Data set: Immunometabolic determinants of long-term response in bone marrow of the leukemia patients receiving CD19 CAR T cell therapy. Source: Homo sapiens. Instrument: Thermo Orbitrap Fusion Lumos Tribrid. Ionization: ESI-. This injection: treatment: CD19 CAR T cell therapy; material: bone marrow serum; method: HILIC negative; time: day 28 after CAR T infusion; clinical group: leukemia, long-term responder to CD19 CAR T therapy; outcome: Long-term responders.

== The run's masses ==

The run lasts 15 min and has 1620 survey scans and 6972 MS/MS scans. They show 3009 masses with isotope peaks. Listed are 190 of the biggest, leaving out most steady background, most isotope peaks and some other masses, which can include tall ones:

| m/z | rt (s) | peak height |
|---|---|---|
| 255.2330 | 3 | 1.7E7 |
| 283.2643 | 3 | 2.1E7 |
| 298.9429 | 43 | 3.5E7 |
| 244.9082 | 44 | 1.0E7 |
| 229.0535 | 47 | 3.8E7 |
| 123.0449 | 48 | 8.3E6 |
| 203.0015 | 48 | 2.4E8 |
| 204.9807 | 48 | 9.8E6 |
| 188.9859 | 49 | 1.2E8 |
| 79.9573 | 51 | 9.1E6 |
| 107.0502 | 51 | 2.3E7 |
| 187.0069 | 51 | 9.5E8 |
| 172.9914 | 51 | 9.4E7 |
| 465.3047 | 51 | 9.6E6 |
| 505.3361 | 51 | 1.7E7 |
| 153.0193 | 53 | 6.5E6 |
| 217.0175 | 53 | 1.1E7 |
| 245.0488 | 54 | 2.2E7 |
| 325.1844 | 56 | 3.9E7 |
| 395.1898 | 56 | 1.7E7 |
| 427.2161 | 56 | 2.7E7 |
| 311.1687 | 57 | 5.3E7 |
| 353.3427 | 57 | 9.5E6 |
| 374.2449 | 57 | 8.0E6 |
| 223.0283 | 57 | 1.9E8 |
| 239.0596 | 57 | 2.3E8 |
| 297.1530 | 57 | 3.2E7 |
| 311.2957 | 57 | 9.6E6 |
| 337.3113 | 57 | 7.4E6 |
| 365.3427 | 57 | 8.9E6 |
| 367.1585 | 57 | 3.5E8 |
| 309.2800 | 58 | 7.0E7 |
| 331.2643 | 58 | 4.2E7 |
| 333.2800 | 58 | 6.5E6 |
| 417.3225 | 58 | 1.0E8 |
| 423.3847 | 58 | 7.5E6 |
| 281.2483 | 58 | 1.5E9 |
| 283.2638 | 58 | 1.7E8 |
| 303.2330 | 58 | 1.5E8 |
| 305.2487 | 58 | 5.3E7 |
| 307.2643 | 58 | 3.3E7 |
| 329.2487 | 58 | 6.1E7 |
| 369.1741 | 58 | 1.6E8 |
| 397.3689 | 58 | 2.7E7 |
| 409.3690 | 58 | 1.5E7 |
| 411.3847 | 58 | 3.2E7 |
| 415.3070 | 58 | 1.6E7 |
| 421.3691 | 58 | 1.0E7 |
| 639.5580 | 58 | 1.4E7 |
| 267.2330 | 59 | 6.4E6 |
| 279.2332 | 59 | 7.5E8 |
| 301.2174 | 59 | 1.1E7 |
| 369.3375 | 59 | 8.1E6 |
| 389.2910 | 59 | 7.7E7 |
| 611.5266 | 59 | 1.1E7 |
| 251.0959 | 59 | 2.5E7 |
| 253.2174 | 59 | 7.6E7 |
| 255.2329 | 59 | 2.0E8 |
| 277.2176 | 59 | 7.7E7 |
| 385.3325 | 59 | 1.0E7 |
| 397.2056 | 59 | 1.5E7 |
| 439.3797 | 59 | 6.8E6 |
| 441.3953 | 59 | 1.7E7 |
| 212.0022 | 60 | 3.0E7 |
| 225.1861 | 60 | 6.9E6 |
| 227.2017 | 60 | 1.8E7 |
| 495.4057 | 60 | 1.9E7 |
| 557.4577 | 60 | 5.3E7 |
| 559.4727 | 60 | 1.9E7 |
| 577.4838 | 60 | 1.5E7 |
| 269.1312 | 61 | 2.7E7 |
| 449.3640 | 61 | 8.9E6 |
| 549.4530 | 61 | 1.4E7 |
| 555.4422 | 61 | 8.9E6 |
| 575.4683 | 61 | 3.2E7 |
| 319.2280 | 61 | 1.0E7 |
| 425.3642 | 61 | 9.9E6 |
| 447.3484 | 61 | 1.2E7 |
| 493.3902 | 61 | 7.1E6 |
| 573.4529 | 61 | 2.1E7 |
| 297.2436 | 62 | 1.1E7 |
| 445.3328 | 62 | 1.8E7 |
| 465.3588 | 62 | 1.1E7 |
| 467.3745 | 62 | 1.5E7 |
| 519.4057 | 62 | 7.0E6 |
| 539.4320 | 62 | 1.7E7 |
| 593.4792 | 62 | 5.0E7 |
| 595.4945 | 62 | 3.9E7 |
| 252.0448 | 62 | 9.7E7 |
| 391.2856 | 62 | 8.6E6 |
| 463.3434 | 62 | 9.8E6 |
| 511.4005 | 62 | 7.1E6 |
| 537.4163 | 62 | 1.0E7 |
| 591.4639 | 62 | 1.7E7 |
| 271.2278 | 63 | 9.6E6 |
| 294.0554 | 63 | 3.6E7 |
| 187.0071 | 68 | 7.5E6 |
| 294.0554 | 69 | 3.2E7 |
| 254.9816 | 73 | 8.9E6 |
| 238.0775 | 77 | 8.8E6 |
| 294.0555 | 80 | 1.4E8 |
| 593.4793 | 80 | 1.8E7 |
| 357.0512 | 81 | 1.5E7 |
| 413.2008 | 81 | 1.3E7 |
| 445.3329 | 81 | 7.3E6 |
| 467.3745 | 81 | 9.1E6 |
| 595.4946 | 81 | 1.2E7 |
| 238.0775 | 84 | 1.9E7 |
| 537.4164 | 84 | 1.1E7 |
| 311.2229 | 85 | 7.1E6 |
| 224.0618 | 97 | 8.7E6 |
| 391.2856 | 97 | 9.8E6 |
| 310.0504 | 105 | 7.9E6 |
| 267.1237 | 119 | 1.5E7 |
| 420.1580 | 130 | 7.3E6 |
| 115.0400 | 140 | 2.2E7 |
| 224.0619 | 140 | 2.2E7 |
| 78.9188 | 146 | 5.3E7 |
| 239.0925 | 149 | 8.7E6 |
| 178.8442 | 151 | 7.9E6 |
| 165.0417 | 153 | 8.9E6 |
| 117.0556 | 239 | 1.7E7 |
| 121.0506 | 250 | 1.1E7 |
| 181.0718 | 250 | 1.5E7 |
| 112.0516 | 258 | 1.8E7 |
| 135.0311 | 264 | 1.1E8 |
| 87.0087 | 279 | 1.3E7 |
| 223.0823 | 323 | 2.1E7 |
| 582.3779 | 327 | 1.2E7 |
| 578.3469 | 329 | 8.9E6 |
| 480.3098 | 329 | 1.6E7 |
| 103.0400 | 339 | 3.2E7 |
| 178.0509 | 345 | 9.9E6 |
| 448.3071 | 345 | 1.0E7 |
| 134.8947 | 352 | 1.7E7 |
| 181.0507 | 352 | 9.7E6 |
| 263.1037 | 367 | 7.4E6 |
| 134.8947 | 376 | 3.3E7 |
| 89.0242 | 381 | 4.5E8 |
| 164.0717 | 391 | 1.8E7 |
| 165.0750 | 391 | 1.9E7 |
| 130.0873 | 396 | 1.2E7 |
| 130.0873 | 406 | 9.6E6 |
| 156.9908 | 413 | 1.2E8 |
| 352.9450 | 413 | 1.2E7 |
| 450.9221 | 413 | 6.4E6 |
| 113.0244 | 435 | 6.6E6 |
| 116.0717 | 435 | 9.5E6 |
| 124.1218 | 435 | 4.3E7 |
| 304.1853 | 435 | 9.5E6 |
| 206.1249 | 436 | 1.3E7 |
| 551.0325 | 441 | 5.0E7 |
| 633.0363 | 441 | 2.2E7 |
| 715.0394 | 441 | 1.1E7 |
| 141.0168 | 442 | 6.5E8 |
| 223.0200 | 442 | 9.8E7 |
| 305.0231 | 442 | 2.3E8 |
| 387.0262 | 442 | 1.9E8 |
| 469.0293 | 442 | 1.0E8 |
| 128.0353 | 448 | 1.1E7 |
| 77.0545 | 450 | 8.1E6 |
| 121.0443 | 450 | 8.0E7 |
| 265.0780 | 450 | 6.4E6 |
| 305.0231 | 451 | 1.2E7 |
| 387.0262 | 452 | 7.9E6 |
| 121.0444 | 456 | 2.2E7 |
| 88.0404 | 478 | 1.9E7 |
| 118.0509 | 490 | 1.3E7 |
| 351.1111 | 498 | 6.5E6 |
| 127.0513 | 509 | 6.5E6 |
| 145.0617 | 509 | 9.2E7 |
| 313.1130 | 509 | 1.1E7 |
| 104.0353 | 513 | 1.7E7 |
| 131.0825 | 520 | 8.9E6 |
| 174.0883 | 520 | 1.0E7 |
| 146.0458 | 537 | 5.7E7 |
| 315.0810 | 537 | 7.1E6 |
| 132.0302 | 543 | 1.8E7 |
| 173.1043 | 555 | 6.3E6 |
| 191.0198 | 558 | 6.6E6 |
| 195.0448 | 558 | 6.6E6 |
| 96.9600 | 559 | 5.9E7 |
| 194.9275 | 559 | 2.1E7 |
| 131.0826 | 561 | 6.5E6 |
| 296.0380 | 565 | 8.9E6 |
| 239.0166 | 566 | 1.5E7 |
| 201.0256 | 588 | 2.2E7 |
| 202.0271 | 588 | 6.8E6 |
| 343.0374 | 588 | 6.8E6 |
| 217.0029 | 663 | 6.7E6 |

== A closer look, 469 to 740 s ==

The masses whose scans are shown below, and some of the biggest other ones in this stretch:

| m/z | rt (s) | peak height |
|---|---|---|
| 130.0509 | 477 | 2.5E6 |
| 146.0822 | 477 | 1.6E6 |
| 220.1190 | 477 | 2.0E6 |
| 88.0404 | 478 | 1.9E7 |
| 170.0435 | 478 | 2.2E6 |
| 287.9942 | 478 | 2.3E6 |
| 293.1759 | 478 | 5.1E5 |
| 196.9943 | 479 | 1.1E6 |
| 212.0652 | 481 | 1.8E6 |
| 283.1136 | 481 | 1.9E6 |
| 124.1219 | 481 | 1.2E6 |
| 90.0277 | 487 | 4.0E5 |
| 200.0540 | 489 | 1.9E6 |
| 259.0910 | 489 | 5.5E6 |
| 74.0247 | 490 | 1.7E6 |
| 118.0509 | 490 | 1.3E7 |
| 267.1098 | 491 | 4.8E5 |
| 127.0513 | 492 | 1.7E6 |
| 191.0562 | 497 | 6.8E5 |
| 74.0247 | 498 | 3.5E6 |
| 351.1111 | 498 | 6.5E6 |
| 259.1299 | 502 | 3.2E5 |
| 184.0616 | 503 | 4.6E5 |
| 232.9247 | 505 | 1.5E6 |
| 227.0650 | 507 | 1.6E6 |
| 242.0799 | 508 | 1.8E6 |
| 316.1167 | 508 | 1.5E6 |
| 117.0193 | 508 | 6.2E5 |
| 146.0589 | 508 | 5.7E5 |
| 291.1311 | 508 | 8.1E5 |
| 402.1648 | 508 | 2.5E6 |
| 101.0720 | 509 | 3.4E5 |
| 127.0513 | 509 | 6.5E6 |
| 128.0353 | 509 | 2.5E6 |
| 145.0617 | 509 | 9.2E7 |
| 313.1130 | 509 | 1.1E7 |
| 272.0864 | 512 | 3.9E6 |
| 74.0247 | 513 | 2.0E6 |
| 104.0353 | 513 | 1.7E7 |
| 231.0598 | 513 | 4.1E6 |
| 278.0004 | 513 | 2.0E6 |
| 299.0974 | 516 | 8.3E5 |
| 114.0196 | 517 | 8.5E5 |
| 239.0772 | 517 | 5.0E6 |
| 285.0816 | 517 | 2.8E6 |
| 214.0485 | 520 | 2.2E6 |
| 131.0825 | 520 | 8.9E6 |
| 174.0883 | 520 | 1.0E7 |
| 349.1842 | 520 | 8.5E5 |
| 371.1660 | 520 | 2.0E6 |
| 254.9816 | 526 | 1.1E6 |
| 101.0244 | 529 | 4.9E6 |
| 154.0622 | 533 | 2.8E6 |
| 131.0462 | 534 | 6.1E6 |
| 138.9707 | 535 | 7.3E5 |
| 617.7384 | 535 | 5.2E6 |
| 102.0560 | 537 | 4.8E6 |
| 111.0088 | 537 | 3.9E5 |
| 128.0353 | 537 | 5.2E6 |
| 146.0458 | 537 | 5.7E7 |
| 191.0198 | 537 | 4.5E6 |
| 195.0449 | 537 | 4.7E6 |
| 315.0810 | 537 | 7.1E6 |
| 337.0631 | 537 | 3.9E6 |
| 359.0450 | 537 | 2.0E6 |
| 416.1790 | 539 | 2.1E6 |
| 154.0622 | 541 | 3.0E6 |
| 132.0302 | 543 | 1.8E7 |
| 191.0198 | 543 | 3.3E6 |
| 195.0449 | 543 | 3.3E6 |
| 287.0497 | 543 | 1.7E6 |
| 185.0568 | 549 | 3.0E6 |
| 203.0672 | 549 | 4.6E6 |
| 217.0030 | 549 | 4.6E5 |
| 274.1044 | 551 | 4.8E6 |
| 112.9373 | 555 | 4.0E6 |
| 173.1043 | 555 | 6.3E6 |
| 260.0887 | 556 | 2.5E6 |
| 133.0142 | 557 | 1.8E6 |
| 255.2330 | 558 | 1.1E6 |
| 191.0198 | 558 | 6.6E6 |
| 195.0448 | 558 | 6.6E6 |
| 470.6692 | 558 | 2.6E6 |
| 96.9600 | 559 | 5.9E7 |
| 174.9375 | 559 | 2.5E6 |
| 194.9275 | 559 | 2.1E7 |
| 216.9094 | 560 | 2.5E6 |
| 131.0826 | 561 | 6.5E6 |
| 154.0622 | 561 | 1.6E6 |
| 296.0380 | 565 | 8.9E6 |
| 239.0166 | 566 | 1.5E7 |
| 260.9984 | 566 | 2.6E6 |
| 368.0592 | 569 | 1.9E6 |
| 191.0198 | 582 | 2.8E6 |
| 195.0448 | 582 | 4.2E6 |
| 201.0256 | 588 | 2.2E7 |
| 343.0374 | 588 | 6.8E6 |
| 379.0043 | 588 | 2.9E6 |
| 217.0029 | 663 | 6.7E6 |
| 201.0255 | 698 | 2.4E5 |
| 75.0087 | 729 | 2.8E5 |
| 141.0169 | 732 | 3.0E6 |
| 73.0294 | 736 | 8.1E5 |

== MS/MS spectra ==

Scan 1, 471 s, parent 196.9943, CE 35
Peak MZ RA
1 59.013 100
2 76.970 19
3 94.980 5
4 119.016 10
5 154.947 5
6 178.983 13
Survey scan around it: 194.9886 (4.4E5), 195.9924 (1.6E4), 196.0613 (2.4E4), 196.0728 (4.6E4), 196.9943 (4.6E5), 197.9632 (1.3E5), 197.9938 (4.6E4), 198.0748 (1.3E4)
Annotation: Neutral losses: H2O to 178.983. Tentative formulas, best first: C5H9O4S2-, score 0.73. If right, neutral C5H10O4S2, [M-H]-. Under C5H9O4S2-: assigned product ions: 178.983 C5H7O3S2-, 154.947 C2H3O4S2-, 119.016 C4H7O2S-, 94.980 CH3O3S-, 76.970 CHO2S-, 59.013 C2H3O2-.

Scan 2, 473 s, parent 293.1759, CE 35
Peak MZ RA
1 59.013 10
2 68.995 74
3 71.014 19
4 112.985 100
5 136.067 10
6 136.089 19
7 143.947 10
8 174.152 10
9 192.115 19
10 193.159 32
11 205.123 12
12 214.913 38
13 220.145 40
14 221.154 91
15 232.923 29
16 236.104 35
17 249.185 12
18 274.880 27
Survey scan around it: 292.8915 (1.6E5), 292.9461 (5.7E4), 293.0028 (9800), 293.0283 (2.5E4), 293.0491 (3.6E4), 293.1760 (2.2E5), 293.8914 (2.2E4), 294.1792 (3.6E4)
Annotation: C17H25O4-; most likely C17H26O4 as [M-H]-. No structure assigned. Much of the strong signal is not assigned to this ion. The spectrum may be mixed.

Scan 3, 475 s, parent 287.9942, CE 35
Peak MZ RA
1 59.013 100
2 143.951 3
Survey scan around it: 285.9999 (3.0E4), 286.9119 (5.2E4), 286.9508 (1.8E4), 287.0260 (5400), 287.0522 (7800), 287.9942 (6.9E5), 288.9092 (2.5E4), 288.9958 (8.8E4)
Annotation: By mass alone: 59.013 C2H3O2-. Tentative formulas, best first: C8H8N3O5P2-, score 0.38.

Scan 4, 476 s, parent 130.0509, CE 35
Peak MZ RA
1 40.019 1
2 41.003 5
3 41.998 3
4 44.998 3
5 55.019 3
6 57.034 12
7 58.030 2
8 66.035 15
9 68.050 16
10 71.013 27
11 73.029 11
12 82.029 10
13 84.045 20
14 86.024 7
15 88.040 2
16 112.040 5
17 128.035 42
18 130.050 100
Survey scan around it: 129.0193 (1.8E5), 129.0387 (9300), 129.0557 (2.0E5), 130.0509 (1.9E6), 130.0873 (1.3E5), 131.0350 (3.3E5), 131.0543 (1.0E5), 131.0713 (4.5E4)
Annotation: C5H9NO3, seen as [M-H]-. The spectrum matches 4-hydroxyproline, O=C(O)C1CC(O)CN1 (MSI level 2). Belongs to Organic acids and derivatives > Carboxylic acids and derivatives.
Assigned peaks: 55.019 = C3H3O- loss of C2H5NO2; 57.034 = C3H5O- loss of C2H3NO2; 66.035 = C4H4N- loss of CH2O2 + H2O; 68.050 = C4H6N- loss of CH2O3; 71.013 = C3H3O2- loss of C2H5NO; 73.029 = C3H5O2- loss of C2H3NO; 82.029 = C4H4NO- loss of CH4O2; 84.045 = C4H6NO- loss of CH2O2; 86.024 = C3H4NO2- loss of C2H4O; 112.040 = C5H6NO2- loss of H2O; 130.050 = C5H8NO3- precursor

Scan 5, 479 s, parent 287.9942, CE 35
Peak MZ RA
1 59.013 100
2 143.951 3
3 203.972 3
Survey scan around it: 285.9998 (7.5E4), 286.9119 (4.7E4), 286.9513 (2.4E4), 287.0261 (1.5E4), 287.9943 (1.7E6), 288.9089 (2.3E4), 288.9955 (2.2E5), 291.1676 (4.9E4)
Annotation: By mass alone: 59.013 C2H3O2-. Tentative formulas, best first: C8H8N3O5P2-, score 0.32.

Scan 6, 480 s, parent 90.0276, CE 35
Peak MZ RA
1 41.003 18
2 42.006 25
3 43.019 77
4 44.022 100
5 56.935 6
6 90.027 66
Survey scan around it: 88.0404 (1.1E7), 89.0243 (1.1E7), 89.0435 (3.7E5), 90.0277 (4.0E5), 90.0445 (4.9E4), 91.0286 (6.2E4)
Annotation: The ion is C3H5O3-. The selected precursor is its M+1 isotope peak.

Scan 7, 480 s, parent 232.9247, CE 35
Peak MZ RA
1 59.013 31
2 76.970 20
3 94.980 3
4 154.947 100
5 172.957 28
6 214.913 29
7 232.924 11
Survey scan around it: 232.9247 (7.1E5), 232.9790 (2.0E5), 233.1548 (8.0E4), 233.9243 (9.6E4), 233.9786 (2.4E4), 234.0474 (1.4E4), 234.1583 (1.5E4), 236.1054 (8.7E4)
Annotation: Likely inorganic or metal-containing ion.

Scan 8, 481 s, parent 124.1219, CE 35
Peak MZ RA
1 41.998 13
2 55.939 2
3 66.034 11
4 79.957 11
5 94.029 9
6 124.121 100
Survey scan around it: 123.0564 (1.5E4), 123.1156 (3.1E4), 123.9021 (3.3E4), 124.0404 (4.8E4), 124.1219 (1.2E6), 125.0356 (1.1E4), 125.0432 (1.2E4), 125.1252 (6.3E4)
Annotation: Unknown.

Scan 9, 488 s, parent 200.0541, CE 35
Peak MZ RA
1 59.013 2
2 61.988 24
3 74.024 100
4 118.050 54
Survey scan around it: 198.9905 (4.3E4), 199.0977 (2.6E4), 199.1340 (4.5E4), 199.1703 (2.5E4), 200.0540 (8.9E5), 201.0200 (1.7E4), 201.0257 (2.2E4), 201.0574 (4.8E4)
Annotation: The ion is C6H11NNaO5-. Another ion of the same compound would help confirm this.
Assigned peaks: 74.024 = C2H4NO2-; 118.050 = C4H8NO3- loss of C2H3NaO2

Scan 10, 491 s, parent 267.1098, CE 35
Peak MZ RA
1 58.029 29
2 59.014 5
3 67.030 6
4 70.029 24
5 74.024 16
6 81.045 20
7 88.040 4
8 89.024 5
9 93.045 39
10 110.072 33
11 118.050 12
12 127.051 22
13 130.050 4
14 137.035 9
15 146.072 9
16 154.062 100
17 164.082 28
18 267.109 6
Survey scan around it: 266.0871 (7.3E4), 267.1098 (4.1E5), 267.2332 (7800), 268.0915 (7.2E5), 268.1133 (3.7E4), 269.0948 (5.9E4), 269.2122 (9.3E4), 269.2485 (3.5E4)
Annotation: [M-H]-, C11H16N4O4, CC(=O)NCCC(=O)NC(Cc1cnc[nH]1)C(=O)O, N-Acetyl-L-carnosine [level 2]. Compound class: Organic acids and derivatives > Peptidomimetics.
Assigned peaks: 58.029 = C2H4NO-; 67.030 = C3H3N2-; 70.029 = C3H4NO-; 81.045 = C4H5N2- (*Cc1cnc[nH]1); 93.045 = C5H5N2-; 110.072 = C5H8N3-; 130.050 = C5H8NO3-; 137.035 = C6H5N2O2- (*C(Cc1cnc[nH]1)C(=O)O); 146.072 = C8H8N3-; 154.062 = C6H8N3O2- (*NC(Cc1cnc[nH]1)C(=O)O); 164.082 = C8H10N3O-; 267.109 = C11H15N4O4- precursor

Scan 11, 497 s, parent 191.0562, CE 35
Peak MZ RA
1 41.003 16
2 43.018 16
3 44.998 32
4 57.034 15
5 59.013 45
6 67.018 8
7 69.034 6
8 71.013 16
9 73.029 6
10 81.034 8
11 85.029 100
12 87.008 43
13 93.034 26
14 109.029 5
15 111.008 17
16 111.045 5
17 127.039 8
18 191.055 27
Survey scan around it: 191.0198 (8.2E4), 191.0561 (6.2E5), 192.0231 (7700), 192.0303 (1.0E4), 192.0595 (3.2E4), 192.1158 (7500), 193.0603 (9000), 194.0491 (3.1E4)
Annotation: [M-H]-, C7H12O6, O=C(O)C1(O)CC(O)C(O)C(O)C1, Quinic acid [level 2]. Class: Organic oxygen compounds / Organooxygen compounds.
Assigned peaks: 41.003 = C2HO-; 43.018 = C2H3O-; 44.998 = CHO2-; 57.034 = C3H5O-; 59.013 = C2H3O2- acetate or sugar cross-ring ion; 67.018 = C4H3O-; 69.034 = C4H5O-; 71.013 = C3H3O2-; 73.029 = C3H5O2-; 81.034 = C5H5O-; 85.029 = C4H5O2-; 87.008 = C3H3O3-; 93.034 = C6H5O-; 109.029 = C6H5O2-; 111.045 = C6H7O2- loss of CH4O4; 127.039 = C6H7O3- loss of CH2O2 + H2O; 191.055 = C7H11O6- precursor

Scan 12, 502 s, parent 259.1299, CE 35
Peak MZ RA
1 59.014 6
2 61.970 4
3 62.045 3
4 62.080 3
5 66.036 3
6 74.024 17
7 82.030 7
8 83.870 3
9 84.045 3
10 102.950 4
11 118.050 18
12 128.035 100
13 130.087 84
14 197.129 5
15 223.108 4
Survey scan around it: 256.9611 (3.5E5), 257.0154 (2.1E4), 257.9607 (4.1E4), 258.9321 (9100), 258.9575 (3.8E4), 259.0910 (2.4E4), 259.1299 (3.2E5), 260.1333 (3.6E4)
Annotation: The ion is C11H19N2O5-. Likely class: Carboxylic acids and derivatives.
Assigned peaks: 59.014 = C2H3O2-; 74.024 = C2H4NO2-; 82.030 = C4H4NO-; 118.050 = C4H8NO3-; 128.035 = C5H6NO3-; 130.087 = C6H12NO2-; 197.129 = C10H17N2O2- loss of CH2O3; 223.108 = C11H15N2O3- loss of 2 H2O

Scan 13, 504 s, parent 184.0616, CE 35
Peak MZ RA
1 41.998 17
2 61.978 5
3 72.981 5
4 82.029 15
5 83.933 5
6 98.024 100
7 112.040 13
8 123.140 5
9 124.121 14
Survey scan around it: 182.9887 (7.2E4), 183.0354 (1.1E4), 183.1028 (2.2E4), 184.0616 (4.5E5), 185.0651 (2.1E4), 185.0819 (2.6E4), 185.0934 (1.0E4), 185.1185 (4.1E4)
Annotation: C8H10NO4-; most likely C8H11NO4 as [M-H]-. No structure assigned. Likely class: Carboxylic acids and derivatives.
Possible structures for C8H11NO4 [M-H]- (probability): 2-(2,5-dioxopyrrolidin-1-yl)butanoic acid, CCC(C(=O)O)N1C(=O)CCC1=O: 26%; other: 74%
Assigned peaks: 41.998 = CNO-; 82.029 = C4H4NO-; 98.024 = C4H4NO2- loss of C4H6O2; 112.040 = C5H6NO2- loss of C3H4O2

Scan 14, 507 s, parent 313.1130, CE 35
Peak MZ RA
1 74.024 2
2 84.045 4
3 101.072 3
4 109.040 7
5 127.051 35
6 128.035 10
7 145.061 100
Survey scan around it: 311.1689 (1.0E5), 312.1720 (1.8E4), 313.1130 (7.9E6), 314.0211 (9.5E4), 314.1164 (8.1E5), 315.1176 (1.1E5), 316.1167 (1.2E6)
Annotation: The ion is C10H18N4NaO6-. Another ion of the same compound would help confirm this.
Assigned peaks: 109.040 = C5H5N2O-; 127.051 = C5H7N2O2-; 128.035 = C5H6NO3-; 145.061 = C5H9N2O3-

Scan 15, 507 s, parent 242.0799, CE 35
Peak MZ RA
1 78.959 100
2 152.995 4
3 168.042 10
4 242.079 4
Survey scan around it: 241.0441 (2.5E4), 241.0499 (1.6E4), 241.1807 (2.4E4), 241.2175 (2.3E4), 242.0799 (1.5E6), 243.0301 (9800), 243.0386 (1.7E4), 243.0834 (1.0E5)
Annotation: C7H17NO6P-; most likely C7H18NO6P as [M-H]-. No structure assigned.
Assigned peaks: 78.959 = O3P-; 152.995 = C3H6O5P- loss of C4H11NO; 168.042 = C4H11NO4P- loss of C3H6O2; 242.079 = C7H17NO6P- precursor

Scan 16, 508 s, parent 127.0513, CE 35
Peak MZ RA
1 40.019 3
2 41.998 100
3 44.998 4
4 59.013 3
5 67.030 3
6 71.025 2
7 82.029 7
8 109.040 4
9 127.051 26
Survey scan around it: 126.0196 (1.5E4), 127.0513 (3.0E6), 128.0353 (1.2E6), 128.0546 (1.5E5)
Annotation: Appears at about the same time as scan 14, whose fragments include this mass, so it may be a piece formed before the scan. Without that clue: The ion is C5H7N2O2-.
Assigned peaks: 41.998 = CNO- loss of C4H7NO; 82.029 = C4H4NO- loss of CH3NO; 127.051 = C5H7N2O2- precursor

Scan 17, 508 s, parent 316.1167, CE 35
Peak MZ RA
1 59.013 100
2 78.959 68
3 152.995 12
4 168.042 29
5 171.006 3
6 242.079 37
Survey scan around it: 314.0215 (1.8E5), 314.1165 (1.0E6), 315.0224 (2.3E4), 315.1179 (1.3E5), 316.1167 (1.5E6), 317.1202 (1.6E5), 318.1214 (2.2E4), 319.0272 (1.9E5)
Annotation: The ion is C10H23NO8P-. Likely class: Glycerophospholipids.
Assigned peaks: 59.013 = C2H3O2-; 78.959 = O3P-; 152.995 = C3H6O5P-; 168.042 = C4H11NO4P-; 242.079 = C7H17NO6P- loss of C3H6O2

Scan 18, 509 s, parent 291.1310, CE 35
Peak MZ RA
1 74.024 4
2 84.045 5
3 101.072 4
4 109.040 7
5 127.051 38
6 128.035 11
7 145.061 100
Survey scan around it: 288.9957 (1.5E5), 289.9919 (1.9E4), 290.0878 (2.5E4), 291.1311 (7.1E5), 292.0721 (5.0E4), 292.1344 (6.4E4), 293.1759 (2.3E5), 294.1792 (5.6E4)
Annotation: The ion is C10H19N4O6-. Likely class: Carboxylic acids and derivatives.
Assigned peaks: 84.045 = C4H6NO-; 109.040 = C5H5N2O-; 127.051 = C5H7N2O2-; 128.035 = C5H6NO3-; 145.061 = C5H9N2O3-

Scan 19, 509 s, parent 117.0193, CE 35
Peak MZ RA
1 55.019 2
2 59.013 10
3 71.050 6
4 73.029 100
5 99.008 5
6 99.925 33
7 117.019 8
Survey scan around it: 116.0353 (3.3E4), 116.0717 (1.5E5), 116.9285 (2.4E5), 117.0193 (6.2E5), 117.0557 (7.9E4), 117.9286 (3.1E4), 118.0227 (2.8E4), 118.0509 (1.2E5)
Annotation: The ion is C4H5O4-.
Assigned peaks: 59.013 = C2H3O2- loss of C2H2O2; 73.029 = C3H5O2- loss of CO2; 99.008 = C4H3O3- loss of H2O; 117.019 = C4H5O4- precursor

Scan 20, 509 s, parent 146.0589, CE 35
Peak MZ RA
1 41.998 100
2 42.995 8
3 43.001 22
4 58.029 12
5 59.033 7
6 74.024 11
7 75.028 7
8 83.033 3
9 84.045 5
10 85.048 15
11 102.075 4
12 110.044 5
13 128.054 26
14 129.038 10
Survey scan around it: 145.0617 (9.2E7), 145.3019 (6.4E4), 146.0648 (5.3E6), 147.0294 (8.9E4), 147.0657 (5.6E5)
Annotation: By mass alone: 58.029 C2H4NO-. The spectrum may be mixed.

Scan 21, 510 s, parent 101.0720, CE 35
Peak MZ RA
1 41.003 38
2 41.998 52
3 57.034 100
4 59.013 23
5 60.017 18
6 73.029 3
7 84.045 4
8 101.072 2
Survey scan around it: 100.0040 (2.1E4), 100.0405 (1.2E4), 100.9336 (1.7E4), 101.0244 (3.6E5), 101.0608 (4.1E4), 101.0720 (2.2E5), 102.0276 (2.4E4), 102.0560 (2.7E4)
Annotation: C4H9N2O-; most likely C4H10N2O as [M-H]-. No structure assigned.
Assigned peaks: 41.003 = C2HO- loss of C2H8N2; 41.998 = CNO- loss of C3H9N; 57.034 = C3H5O- loss of CH4N2; 84.045 = C4H6NO- loss of NH3; 101.072 = C4H9N2O- precursor

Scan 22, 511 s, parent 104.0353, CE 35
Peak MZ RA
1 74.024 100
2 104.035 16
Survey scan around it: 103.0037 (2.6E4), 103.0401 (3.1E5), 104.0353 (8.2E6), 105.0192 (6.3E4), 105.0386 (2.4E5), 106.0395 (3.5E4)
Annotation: [M-H]- of C3H7NO3: SERINE, NC(CO)C(=O)O. Likely class: Carboxylic acids and derivatives.
Possible structures for C3H7NO3 [M-H]- (probability): SERINE, NC(CO)C(=O)O: 91%; other: 9%
Assigned peaks: 74.024 = C2H4NO2- glycinate; 104.035 = C3H6NO3- precursor

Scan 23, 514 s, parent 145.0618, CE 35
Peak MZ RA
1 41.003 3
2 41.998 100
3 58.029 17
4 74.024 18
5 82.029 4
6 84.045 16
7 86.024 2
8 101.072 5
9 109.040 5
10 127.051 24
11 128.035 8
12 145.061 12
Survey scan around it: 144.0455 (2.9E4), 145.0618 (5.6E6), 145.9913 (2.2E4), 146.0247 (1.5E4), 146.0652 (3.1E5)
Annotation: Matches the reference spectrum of Glutamine. Formula C5H10N2O3, ion [M-H]-, structure N=C(O)CCC(N)C(=O)O. Class: Carboxylic acids and derivatives.
Assigned peaks: 41.998 = CNO-; 58.029 = C2H4NO- loss of C3H5NO2; 74.024 = C2H4NO2- glycinate; 82.029 = C4H4NO- loss of CH5NO2; 84.045 = C4H6NO- loss of CH3NO2; 86.024 = C3H4NO2- loss of C2H5NO; 101.072 = C4H9N2O- loss of CO2; 109.040 = C5H5N2O- loss of 2 H2O; 127.051 = C5H7N2O2- loss of H2O; 128.035 = C5H6NO3- loss of NH3; 145.061 = C5H9N2O3- precursor

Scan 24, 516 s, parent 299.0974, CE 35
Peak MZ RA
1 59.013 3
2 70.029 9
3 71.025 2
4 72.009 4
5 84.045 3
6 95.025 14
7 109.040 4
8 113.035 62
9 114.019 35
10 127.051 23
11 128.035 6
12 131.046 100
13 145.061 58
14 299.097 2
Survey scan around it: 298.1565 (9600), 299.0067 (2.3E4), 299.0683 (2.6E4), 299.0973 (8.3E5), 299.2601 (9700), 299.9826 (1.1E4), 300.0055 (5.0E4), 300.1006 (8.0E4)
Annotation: Best formula C13H18FN2O3P as [M-H]-; not identified further.

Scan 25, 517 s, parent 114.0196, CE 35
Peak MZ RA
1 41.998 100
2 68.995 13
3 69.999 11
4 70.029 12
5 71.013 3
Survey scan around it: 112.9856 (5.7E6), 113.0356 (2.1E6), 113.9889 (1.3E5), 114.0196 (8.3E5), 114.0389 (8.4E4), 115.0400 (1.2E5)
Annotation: The ion is C4H4NO3-.
Assigned peaks: 41.998 = CNO- loss of C3H4O2; 70.029 = C3H4NO- loss of CO2

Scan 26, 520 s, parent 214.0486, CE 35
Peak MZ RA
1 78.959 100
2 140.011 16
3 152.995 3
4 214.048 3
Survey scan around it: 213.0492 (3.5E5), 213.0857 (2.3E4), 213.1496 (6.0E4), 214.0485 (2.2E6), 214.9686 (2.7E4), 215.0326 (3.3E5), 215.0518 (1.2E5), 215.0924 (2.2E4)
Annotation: The ion is C5H13NO6P-. Likely class: Glycerophospholipids.
Assigned peaks: 78.959 = O3P-; 140.011 = C2H7NO4P- loss of C3H6O2; 214.048 = C5H13NO6P- precursor

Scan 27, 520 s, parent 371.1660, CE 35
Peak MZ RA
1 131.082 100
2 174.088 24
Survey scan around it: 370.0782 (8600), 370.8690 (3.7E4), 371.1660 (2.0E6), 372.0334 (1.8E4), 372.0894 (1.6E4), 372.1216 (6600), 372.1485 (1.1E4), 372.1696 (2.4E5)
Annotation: The ion is C12H24N6NaO6-. Another ion of the same compound would help confirm this.
Assigned peaks: 131.082 = C5H11N2O2-; 174.088 = C6H12N3O3-

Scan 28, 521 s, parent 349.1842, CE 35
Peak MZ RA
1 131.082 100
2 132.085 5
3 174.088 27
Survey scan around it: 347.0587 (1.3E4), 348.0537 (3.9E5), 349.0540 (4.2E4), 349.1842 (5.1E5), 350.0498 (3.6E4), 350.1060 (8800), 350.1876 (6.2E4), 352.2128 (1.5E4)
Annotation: The ion is C12H25N6O6-. Likely class: Carboxylic acids and derivatives.
Assigned peaks: 131.082 = C5H11N2O2-; 174.088 = C6H12N3O3-

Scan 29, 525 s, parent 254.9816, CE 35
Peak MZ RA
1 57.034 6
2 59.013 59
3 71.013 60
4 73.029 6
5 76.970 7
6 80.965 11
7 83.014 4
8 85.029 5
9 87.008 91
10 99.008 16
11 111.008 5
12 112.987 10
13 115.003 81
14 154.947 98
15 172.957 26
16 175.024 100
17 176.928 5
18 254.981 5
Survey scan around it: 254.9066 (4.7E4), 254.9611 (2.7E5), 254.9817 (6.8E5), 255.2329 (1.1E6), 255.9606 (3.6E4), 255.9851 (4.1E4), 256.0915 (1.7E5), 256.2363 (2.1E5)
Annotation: C6H7O9S-; most likely C6H8O9S as [M-H]-. No structure assigned.
Possible structures for C6H8O9S [M-H]- (probability): Ascorbic acid 3-sulfate, O=C1OC(C(O)CO)C(OS(=O)(=O)O)=C1O: 11%; ascorbic acid 2-sulfate, O=C1OC(C(O)CO)C(O)=C1OS(=O)(=O)O: 11%; other: 78%
Assigned peaks: 57.034 = C3H5O-; 59.013 = C2H3O2-; 71.013 = C3H3O2-; 73.029 = C3H5O2-; 76.970 = CHO2S-; 80.965 = HO3S-; 85.029 = C4H5O2-; 87.008 = C3H3O3-; 99.008 = C4H3O3-; 111.008 = C5H3O3-; 112.987 = C4HO4-; 115.003 = C4H3O4-; 175.024 = C6H7O6- loss of SO3; 254.981 = C6H7O9S- precursor

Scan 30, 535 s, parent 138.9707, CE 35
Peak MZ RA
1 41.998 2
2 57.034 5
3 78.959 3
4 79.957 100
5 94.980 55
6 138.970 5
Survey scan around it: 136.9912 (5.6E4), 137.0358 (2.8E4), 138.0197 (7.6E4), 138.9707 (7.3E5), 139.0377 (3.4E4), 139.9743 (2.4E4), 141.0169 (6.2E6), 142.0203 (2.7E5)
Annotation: Likely Sulfoacetic acid, O=C(O)CS(=O)(=O)O (C2H4O5S, [M-H]-). Likely class: Organic sulfonic acids and derivatives.
Possible structures for C2H4O5S [M-H]- (probability): Sulfoacetic acid, O=C(O)CS(=O)(=O)O: 76%; other: 24%
Assigned peaks: 94.980 = CH3O3S- loss of CO2; 138.970 = C2H3O5S- precursor

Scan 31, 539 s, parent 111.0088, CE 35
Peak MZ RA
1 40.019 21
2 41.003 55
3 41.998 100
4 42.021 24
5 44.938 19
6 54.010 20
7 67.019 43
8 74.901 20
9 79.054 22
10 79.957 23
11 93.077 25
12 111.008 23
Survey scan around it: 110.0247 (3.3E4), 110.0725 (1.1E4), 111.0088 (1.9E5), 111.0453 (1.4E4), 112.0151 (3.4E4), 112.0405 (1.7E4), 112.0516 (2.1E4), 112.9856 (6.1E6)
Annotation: C5H3O3-; most likely C5H4O3 as [M-H]-. No structure assigned. Much of the strong signal is not assigned to this ion.

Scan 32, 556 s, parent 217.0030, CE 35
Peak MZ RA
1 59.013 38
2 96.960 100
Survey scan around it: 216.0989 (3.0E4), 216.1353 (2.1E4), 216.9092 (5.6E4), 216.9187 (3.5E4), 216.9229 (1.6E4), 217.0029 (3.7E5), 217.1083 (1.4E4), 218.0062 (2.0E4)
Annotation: Likely inorganic or metal-containing ion. A better scan would help confirm this.

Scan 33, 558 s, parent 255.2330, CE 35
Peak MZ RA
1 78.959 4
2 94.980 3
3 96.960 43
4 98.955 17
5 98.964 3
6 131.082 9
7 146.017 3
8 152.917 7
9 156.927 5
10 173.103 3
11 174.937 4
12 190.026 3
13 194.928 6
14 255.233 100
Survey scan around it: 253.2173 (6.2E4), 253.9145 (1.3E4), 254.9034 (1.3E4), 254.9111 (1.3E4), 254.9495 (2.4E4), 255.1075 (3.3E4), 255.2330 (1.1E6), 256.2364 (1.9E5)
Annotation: Tentative composition C16H31O2-.

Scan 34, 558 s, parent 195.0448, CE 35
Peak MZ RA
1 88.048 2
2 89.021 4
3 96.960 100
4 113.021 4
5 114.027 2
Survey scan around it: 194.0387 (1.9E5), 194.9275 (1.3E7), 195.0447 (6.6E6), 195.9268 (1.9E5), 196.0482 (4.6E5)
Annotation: Tentative formulas, best first: C5H11N2O4S-, score 0.14. The spectrum may be mixed.

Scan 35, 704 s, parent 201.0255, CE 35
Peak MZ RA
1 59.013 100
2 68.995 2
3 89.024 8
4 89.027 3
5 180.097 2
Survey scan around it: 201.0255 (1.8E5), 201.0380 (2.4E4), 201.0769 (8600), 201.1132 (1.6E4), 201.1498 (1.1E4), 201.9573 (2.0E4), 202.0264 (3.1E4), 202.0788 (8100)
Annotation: Unassigned.

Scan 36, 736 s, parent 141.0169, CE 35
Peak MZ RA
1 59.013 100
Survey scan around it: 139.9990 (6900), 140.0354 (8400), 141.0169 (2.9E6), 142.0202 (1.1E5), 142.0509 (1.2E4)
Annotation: The ion is C4H6NaO4-. Another ion of the same compound would help confirm this.
Assigned peaks: 59.013 = C2H3O2- loss of C2H3NaO2

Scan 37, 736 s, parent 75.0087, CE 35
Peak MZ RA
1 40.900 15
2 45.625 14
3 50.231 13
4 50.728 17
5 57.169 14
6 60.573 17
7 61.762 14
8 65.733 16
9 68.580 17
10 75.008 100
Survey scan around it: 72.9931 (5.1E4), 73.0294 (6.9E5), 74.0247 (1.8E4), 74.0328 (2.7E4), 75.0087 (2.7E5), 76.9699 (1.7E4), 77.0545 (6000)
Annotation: The ion is C2H3O3-. A better scan would help confirm this. Much of the strong signal is not assigned to this ion.

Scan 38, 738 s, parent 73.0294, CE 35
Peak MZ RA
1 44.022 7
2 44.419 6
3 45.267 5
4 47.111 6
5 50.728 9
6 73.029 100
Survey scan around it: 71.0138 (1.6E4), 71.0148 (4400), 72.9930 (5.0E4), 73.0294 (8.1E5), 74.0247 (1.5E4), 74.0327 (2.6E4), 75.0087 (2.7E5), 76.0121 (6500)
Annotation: The ion is C3H5O2-. A better scan would help confirm this.

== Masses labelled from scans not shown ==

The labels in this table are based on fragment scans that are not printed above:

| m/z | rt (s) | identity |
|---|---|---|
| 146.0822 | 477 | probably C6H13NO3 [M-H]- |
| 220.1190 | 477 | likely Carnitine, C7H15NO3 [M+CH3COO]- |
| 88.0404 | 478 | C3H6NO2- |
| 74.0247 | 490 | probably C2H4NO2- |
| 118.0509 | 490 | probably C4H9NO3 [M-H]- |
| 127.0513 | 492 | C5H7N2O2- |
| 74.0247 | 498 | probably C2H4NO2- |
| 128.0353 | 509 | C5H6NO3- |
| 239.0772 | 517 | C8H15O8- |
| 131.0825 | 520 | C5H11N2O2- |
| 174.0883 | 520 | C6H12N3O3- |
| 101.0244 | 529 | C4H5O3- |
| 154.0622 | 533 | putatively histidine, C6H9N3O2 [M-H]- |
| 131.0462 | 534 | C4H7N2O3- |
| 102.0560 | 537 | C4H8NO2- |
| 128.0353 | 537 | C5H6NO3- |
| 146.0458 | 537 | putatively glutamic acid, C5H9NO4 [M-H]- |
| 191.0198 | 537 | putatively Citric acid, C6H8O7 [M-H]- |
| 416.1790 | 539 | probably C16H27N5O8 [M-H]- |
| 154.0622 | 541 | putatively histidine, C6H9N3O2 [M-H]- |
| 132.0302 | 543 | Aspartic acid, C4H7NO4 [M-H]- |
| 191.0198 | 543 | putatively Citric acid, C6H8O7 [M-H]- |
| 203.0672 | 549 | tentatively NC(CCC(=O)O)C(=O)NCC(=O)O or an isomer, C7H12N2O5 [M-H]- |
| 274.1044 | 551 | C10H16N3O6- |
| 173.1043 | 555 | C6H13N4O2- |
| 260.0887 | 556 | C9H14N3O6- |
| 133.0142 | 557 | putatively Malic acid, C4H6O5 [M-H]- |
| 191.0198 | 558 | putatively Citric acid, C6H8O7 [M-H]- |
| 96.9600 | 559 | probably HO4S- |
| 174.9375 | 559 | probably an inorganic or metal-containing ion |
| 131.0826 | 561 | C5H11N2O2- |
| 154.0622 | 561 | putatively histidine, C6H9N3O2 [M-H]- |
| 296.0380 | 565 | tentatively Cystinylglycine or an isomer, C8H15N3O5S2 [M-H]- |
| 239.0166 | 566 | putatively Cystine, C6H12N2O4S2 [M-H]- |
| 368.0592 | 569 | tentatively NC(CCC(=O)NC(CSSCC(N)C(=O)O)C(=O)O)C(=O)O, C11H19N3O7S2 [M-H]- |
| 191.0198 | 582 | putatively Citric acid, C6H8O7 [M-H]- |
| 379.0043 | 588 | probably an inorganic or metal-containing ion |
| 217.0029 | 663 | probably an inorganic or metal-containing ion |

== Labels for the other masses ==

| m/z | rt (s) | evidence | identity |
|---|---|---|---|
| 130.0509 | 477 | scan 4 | putatively 4-hydroxyproline, C5H9NO3 [M-H]- |
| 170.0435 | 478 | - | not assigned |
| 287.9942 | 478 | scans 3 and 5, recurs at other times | not assigned (perhaps background, or a peak's tail) |
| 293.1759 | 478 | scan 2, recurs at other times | probably C17H26O4 [M-H]- (the spectrum may be mixed) (perhaps background, or a peak's tail) |
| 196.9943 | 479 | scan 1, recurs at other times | not assigned (perhaps background, or a peak's tail) |
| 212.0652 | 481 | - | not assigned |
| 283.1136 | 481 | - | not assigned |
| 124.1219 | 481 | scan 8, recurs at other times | not assigned (perhaps background, or a peak's tail) |
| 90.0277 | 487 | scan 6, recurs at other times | perhaps an isotope peak of C3H5O3- (perhaps background, or a peak's tail) |
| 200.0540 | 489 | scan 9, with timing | probably [M-H+CH3COONa]- of the molecule that gives 118.0509 (C4H9NO3) |
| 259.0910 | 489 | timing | probably [2M+Na-2H]- of the molecule that gives 118.0509 (C4H9NO3) |
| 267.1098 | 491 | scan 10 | putatively N-Acetyl-L-carnosine, C11H16N4O4 [M-H]- |
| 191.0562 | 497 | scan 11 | putatively Quinic acid, C7H12O6 [M-H]- |
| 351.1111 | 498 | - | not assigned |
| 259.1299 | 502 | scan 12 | C11H19N2O5- |
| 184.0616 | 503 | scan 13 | probably C8H11NO4 [M-H]- |
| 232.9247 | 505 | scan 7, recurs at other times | probably an inorganic or metal-containing ion (perhaps background, or a peak's tail) |
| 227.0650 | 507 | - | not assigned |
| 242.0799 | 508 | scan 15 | probably C7H18NO6P [M-H]- |
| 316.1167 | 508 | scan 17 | C10H23NO8P- |
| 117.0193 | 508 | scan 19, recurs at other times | C4H5O4- (perhaps background, or a peak's tail) |
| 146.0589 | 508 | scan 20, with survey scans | probably an isotope peak of 145.0617 |
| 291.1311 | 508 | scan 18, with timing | probably [2M-H]- of the molecule that gives 145.0617 (putatively Glutamine) |
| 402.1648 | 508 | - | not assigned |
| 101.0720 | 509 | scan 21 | probably C4H10N2O [M-H]- |
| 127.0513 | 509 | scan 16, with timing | probably [M-H-H2O]- of the molecule that gives 145.0617 (putatively Glutamine) |
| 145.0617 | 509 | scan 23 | putatively Glutamine, C5H10N2O3 [M-H]- |
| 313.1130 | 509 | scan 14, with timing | probably [2M+Na-2H]- of the molecule that gives 145.0617 (putatively Glutamine) |
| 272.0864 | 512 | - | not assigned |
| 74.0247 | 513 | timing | probably an in-source fragment of the molecule that gives 104.0353 (SERINE) |
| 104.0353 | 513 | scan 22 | SERINE, C3H7NO3 [M-H]- |
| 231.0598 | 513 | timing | probably [2M+Na-2H]- of the molecule that gives 104.0353 (SERINE) |
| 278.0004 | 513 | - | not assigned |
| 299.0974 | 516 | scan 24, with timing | probably C13H18FN2O3P [M-H]-, though it may just be [M+CH3COO]- of the molecule that gives 239.0772 (C8H16O8) |
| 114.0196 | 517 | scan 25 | C4H4NO3- |
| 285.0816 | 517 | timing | probably [M+HCOO]- of the molecule that gives 239.0772 (C8H16O8) |
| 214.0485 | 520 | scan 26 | C5H13NO6P- |
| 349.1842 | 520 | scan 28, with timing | probably [2M-H]- of the molecule that gives 174.0883 (C6H13N3O3) |
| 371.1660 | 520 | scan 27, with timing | probably [2M+Na-2H]- of the molecule that gives 174.0883 (C6H13N3O3) |
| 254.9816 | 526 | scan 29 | probably C6H8O9S [M-H]- |
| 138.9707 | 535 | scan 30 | likely Sulfoacetic acid, C2H4O5S [M-H]- |
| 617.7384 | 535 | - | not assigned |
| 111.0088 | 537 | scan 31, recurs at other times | probably C5H4O3 [M-H]- (the spectrum may be mixed) (perhaps background, or a peak's tail) |
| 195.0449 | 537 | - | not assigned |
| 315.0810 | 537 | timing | probably [2M+Na-2H]- of the molecule that gives 146.0458 (putatively glutamic acid) |
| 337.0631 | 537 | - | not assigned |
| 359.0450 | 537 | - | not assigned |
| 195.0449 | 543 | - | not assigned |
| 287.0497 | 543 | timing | probably [2M+Na-2H]- of the molecule that gives 132.0302 (Aspartic acid) |
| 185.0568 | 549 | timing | probably [M-H-H2O]- of the molecule that gives 203.0672 (tentatively NC(CCC(=O)O)C(=O)NCC(=O)O or an isomer) |
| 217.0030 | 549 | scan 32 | probably an inorganic or metal-containing ion |
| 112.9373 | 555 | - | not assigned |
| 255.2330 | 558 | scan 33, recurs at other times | tentatively C16H31O2- (perhaps background, or a peak's tail) |
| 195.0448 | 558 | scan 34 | not assigned |
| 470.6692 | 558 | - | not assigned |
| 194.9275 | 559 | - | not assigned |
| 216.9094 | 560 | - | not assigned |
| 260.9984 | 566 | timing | probably [M+Na-2H]- of the molecule that gives 239.0166 (putatively Cystine) |
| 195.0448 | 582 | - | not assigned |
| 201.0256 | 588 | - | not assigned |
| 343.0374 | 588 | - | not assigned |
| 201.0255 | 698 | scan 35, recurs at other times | not assigned (perhaps background, or a peak's tail) |
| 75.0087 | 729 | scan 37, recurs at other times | probably C2H3O3- (the spectrum may be mixed) (perhaps background, or a peak's tail) |
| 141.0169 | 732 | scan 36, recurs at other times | probably C4H6NaO4- (perhaps background, or a peak's tail) |
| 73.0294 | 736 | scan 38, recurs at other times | probably C3H5O2- (perhaps background, or a peak's tail) |

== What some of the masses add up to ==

- At 490 s, 3 masses probably come from one molecule, C4H9NO3: 118.0509 [M-H]-, 200.0540 [M-H+CH3COONa]- and 259.0910 [2M+Na-2H]-.
- At 509 s, 4 masses probably come from one molecule, putatively Glutamine (C5H10N2O3): 145.0617 [M-H]-, 127.0513 [M-H-H2O]-, 291.1311 [2M-H]- and 313.1130 [2M+Na-2H]-.
- At 513 s, 3 masses probably come from one molecule, SERINE (C3H7NO3): 104.0353 [M-H]-, 231.0598 [2M+Na-2H]- and 74.0247 fragment.
- At 517 s, 2 masses probably come from one molecule, C8H16O8: 239.0772 [M-H]- and 285.0816 [M+HCOO]-.
- At 520 s, 3 masses probably come from one molecule, C6H13N3O3: 174.0883 [M-H]-, 349.1842 [2M-H]- and 371.1660 [2M+Na-2H]-.
- At 537 s, 2 masses probably come from one molecule, putatively glutamic acid (C5H9NO4): 146.0458 [M-H]- and 315.0810 [2M+Na-2H]-.
- At 543 s, 2 masses probably come from one molecule, Aspartic acid (C4H7NO4): 132.0302 [M-H]- and 287.0497 [2M+Na-2H]-.
- At 549 s, 2 masses probably come from one molecule, tentatively NC(CCC(=O)O)C(=O)NCC(=O)O or an isomer (C7H12N2O5): 203.0672 [M-H]- and 185.0568 [M-H-H2O]-.
- At 566 s, 2 masses probably come from one molecule, putatively Cystine (C6H12N2O4S2): 239.0166 [M-H]- and 260.9984 [M+Na-2H]-.